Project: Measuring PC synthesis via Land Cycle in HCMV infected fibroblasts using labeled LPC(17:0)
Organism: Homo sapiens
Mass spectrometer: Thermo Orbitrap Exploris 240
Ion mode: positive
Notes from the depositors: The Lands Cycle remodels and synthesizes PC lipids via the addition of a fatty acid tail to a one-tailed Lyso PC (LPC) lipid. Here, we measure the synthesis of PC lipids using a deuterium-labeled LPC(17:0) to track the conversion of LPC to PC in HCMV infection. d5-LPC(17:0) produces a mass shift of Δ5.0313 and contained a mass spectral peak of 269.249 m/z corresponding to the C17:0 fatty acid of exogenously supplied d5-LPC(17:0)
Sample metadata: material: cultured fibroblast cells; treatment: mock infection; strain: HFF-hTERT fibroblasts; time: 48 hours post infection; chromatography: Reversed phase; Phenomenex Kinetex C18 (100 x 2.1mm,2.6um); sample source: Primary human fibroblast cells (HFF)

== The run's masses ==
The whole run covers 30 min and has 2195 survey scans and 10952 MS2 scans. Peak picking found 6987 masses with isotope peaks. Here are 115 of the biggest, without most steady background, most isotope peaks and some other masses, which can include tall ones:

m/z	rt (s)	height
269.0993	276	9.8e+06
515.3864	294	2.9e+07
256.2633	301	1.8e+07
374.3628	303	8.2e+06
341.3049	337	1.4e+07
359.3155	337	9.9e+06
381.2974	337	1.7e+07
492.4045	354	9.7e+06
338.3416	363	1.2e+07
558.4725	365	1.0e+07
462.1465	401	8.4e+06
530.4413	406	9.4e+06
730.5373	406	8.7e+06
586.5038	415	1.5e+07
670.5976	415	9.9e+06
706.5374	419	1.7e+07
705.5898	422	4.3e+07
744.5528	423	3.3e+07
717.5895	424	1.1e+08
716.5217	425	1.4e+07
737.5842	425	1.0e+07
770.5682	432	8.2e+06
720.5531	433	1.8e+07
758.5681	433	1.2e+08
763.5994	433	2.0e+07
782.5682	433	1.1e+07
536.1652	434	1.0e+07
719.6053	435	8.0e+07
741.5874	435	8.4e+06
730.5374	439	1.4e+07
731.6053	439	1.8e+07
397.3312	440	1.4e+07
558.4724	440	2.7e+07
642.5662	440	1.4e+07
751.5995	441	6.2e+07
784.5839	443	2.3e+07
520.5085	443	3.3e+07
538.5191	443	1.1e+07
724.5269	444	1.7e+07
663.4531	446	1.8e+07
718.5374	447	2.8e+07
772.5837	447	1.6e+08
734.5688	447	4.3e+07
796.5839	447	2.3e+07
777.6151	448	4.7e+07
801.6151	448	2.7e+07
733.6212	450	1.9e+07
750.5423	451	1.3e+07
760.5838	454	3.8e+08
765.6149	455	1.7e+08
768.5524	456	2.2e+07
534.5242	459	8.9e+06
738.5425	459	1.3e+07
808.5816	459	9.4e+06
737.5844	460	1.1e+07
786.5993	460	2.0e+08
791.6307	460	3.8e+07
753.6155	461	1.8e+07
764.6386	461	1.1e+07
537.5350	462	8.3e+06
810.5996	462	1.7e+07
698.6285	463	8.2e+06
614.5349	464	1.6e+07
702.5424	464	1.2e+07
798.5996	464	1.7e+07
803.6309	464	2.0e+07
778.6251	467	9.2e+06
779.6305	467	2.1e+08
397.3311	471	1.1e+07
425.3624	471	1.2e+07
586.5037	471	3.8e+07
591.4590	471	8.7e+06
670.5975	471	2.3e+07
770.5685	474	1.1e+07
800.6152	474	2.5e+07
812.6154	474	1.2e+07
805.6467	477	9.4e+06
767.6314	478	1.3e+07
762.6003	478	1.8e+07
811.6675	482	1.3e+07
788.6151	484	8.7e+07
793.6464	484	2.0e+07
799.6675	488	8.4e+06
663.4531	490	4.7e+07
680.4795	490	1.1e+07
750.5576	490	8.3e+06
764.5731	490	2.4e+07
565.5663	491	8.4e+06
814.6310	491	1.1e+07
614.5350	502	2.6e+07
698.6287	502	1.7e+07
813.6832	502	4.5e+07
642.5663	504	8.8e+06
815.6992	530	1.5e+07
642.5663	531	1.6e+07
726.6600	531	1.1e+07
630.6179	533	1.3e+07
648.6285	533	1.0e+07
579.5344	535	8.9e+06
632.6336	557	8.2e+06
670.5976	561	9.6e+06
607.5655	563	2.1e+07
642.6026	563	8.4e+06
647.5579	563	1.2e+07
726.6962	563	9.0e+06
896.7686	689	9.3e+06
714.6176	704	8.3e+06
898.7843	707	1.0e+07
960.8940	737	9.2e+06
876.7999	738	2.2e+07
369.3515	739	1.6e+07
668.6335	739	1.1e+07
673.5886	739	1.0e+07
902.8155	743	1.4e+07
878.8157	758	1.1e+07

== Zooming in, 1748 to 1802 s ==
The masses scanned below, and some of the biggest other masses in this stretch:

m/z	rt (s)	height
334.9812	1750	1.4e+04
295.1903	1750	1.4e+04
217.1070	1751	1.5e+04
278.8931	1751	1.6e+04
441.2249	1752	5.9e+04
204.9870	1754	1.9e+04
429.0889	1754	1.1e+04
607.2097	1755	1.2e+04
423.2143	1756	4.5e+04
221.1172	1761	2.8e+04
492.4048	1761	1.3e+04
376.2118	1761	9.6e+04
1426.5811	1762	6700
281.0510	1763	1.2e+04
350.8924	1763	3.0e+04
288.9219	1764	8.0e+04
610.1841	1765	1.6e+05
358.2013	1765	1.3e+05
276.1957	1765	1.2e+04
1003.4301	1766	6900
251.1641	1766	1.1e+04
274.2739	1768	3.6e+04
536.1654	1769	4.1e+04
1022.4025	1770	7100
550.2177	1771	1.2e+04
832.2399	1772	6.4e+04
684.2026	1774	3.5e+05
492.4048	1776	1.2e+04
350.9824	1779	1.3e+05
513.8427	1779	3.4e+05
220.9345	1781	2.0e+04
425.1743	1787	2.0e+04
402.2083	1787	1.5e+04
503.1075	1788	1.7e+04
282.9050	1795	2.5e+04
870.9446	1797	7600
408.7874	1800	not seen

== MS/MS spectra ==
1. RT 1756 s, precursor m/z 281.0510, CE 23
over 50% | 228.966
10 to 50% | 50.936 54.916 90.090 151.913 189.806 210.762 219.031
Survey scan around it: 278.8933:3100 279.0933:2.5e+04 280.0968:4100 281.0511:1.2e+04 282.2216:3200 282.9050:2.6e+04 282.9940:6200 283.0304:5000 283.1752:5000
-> Reads as inorganic or metal-containing ion.

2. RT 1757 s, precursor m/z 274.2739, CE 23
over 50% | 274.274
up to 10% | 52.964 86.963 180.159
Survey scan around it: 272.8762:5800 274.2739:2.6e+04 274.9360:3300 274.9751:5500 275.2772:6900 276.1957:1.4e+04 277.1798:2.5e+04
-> Ion formula probably C16H36NO2+.

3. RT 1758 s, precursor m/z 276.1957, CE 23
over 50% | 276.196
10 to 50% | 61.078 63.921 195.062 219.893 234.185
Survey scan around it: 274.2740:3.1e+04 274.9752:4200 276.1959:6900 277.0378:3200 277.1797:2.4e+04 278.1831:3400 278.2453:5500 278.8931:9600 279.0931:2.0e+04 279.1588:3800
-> Ion C17H26NO2+, likely [M+H]+ of C17H25NO2; structure open.

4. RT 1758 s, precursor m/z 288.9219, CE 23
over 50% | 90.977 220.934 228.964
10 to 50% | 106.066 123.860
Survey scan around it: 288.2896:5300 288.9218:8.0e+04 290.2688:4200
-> Reads as inorganic or metal-containing ion.

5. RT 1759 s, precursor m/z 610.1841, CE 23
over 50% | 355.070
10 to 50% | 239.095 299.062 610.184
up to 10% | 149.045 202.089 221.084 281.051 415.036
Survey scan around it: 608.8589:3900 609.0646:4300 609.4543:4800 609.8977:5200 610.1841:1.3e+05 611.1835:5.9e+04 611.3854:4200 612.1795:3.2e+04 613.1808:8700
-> Reads as siloxane background ion.

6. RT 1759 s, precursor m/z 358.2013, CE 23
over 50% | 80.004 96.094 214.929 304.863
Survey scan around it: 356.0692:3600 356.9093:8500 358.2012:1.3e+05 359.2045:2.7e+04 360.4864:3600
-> Ion formula probably C21H28NO4+. Much of the strong signal is not assigned to this ion.

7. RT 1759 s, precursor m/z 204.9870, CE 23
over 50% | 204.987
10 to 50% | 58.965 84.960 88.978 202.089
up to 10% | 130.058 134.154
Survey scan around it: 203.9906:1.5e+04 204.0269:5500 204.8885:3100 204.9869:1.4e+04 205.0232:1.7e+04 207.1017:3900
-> Reads as inorganic or metal-containing ion. The spectrum may be mixed.

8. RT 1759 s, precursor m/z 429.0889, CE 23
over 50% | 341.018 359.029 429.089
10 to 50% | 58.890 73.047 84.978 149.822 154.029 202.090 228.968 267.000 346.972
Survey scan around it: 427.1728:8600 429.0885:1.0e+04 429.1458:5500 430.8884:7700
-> Reads as siloxane background ion.

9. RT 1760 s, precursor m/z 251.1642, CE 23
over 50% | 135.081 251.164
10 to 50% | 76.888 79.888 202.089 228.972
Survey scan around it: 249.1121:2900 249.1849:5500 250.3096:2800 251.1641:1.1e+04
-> Ion formula probably C15H23O3+.

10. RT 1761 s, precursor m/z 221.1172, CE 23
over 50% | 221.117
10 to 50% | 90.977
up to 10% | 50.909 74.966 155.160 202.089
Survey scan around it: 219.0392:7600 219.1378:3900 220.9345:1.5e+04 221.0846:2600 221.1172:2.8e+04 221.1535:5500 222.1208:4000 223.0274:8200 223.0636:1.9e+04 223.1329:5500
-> Ion formula probably C13H17O3+. Possibly formed in the source.

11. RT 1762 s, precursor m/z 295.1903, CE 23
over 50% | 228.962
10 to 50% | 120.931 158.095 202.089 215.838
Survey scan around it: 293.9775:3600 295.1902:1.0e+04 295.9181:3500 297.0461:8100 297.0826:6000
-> Ion formula probably C17H27O4+. This ion alone may not settle the call. Much of the strong signal is not assigned to this ion.

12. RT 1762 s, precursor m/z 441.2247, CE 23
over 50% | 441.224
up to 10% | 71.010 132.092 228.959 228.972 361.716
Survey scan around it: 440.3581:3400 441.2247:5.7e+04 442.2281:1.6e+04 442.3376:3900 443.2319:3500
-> Ion formula probably C24H34NaO6+.

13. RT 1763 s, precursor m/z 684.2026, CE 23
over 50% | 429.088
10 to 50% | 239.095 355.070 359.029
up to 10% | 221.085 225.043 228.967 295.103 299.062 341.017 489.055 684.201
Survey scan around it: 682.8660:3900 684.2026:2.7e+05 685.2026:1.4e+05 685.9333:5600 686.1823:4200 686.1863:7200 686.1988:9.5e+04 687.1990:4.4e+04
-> Reads as siloxane background ion.

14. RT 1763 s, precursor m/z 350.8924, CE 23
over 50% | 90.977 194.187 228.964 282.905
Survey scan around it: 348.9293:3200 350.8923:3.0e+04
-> Reads as inorganic or metal-containing ion.

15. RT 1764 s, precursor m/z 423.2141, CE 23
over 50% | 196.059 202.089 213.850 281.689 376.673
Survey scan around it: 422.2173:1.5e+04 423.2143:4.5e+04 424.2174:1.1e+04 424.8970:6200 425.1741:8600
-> Ion formula probably C24H32NaO5+. This ion alone may not settle the call. Much of the strong signal is not assigned to this ion.

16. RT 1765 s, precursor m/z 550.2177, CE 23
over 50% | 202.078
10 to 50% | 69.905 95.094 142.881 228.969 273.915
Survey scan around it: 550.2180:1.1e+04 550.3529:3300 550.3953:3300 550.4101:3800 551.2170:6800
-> Formula: undetermined. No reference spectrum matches.

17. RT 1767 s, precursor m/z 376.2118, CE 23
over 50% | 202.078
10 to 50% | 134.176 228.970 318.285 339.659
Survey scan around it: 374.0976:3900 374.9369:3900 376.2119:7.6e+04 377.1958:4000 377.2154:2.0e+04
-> Ion formula probably C21H30NO5+.
Fragment ions:
- m/z 202.078 C16H10+•

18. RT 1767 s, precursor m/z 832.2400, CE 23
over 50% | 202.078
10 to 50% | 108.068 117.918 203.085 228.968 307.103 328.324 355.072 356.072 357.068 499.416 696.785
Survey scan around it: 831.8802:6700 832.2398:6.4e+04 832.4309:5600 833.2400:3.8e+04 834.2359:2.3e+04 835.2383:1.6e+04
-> Reads as siloxane background ion. A better scan would help confirm this.

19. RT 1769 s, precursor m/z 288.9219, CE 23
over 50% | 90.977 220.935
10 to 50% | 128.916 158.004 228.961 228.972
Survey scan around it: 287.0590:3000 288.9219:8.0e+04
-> Reads as inorganic or metal-containing ion.

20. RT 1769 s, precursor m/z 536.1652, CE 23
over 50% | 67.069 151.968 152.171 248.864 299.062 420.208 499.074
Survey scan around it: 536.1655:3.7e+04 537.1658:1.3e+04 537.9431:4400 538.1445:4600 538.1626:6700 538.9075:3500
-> Reads as siloxane background ion. A better scan would help confirm this.

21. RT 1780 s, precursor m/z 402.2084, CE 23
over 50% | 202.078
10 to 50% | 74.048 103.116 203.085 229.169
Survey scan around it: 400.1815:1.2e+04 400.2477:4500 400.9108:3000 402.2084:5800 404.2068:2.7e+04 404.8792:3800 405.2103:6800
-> Ion formula probably C24H25FN5+.
Fragment ions:
- m/z 202.078 C11H9FN3+
- m/z 203.085 C16H11+ (loss of C8H14FN5)
Ranked candidates for C24H24FN5 [M+H]+:
- 10% CCc1nc2ccccc2n1C1CCN(c2ccc(-c3ccc(F)cc3)nn2)CC1
- 90% none of these

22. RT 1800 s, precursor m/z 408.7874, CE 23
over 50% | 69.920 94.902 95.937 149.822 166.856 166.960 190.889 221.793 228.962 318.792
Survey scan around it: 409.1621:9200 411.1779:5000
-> Reads as inorganic or metal-containing ion.

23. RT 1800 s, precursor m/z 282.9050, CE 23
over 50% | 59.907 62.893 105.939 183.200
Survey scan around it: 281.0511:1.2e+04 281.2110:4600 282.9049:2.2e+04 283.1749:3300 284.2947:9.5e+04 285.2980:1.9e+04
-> Reads as inorganic or metal-containing ion.

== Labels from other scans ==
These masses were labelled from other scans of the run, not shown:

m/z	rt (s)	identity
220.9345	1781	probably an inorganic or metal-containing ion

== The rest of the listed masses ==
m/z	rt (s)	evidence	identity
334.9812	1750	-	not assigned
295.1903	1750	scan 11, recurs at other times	tentatively C17H27O4+ (the spectrum may be mixed) (perhaps background, or a peak's tail)
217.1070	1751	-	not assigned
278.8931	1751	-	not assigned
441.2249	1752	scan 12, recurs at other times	tentatively C24H34NaO6+ (perhaps background, or a peak's tail)
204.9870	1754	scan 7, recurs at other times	probably an inorganic or metal-containing ion (perhaps background, or a peak's tail)
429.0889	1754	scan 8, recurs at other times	probably a siloxane background ion (perhaps background, or a peak's tail)
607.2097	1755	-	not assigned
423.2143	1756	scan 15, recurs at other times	tentatively C24H32NaO5+ (the spectrum may be mixed) (perhaps background, or a peak's tail)
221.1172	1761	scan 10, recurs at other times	tentatively C13H17O3+ (perhaps background, or a peak's tail)
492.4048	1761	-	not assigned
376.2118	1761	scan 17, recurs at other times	tentatively C21H30NO5+ (perhaps background, or a peak's tail)
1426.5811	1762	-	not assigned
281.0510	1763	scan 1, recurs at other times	probably an inorganic or metal-containing ion (perhaps background, or a peak's tail)
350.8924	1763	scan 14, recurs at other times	probably an inorganic or metal-containing ion (perhaps background, or a peak's tail)
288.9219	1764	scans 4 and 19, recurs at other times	probably an inorganic or metal-containing ion (perhaps background, or a peak's tail)
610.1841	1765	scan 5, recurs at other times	probably a siloxane background ion (perhaps background, or a peak's tail)
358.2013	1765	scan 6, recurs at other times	tentatively C21H28NO4+ (the spectrum may be mixed) (perhaps background, or a peak's tail)
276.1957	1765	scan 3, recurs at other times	probably C17H25NO2 [M+H]+ (perhaps background, or a peak's tail)
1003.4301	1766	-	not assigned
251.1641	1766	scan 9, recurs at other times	tentatively C15H23O3+ (perhaps background, or a peak's tail)
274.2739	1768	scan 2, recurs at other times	tentatively C16H36NO2+ (perhaps background, or a peak's tail)
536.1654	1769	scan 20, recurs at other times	probably a siloxane background ion (perhaps background, or a peak's tail)
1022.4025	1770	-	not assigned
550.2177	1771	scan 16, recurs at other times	not assigned (perhaps background, or a peak's tail)
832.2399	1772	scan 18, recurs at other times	probably a siloxane background ion (perhaps background, or a peak's tail)
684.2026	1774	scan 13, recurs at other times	probably a siloxane background ion (perhaps background, or a peak's tail)
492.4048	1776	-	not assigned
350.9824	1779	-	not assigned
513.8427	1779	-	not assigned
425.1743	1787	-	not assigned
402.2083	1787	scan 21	tentatively C24H25FN5+
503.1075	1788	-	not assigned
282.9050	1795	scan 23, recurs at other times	probably an inorganic or metal-containing ion (perhaps background, or a peak's tail)
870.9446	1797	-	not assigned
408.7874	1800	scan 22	probably an inorganic or metal-containing ion (not in the survey scan, so doubtful)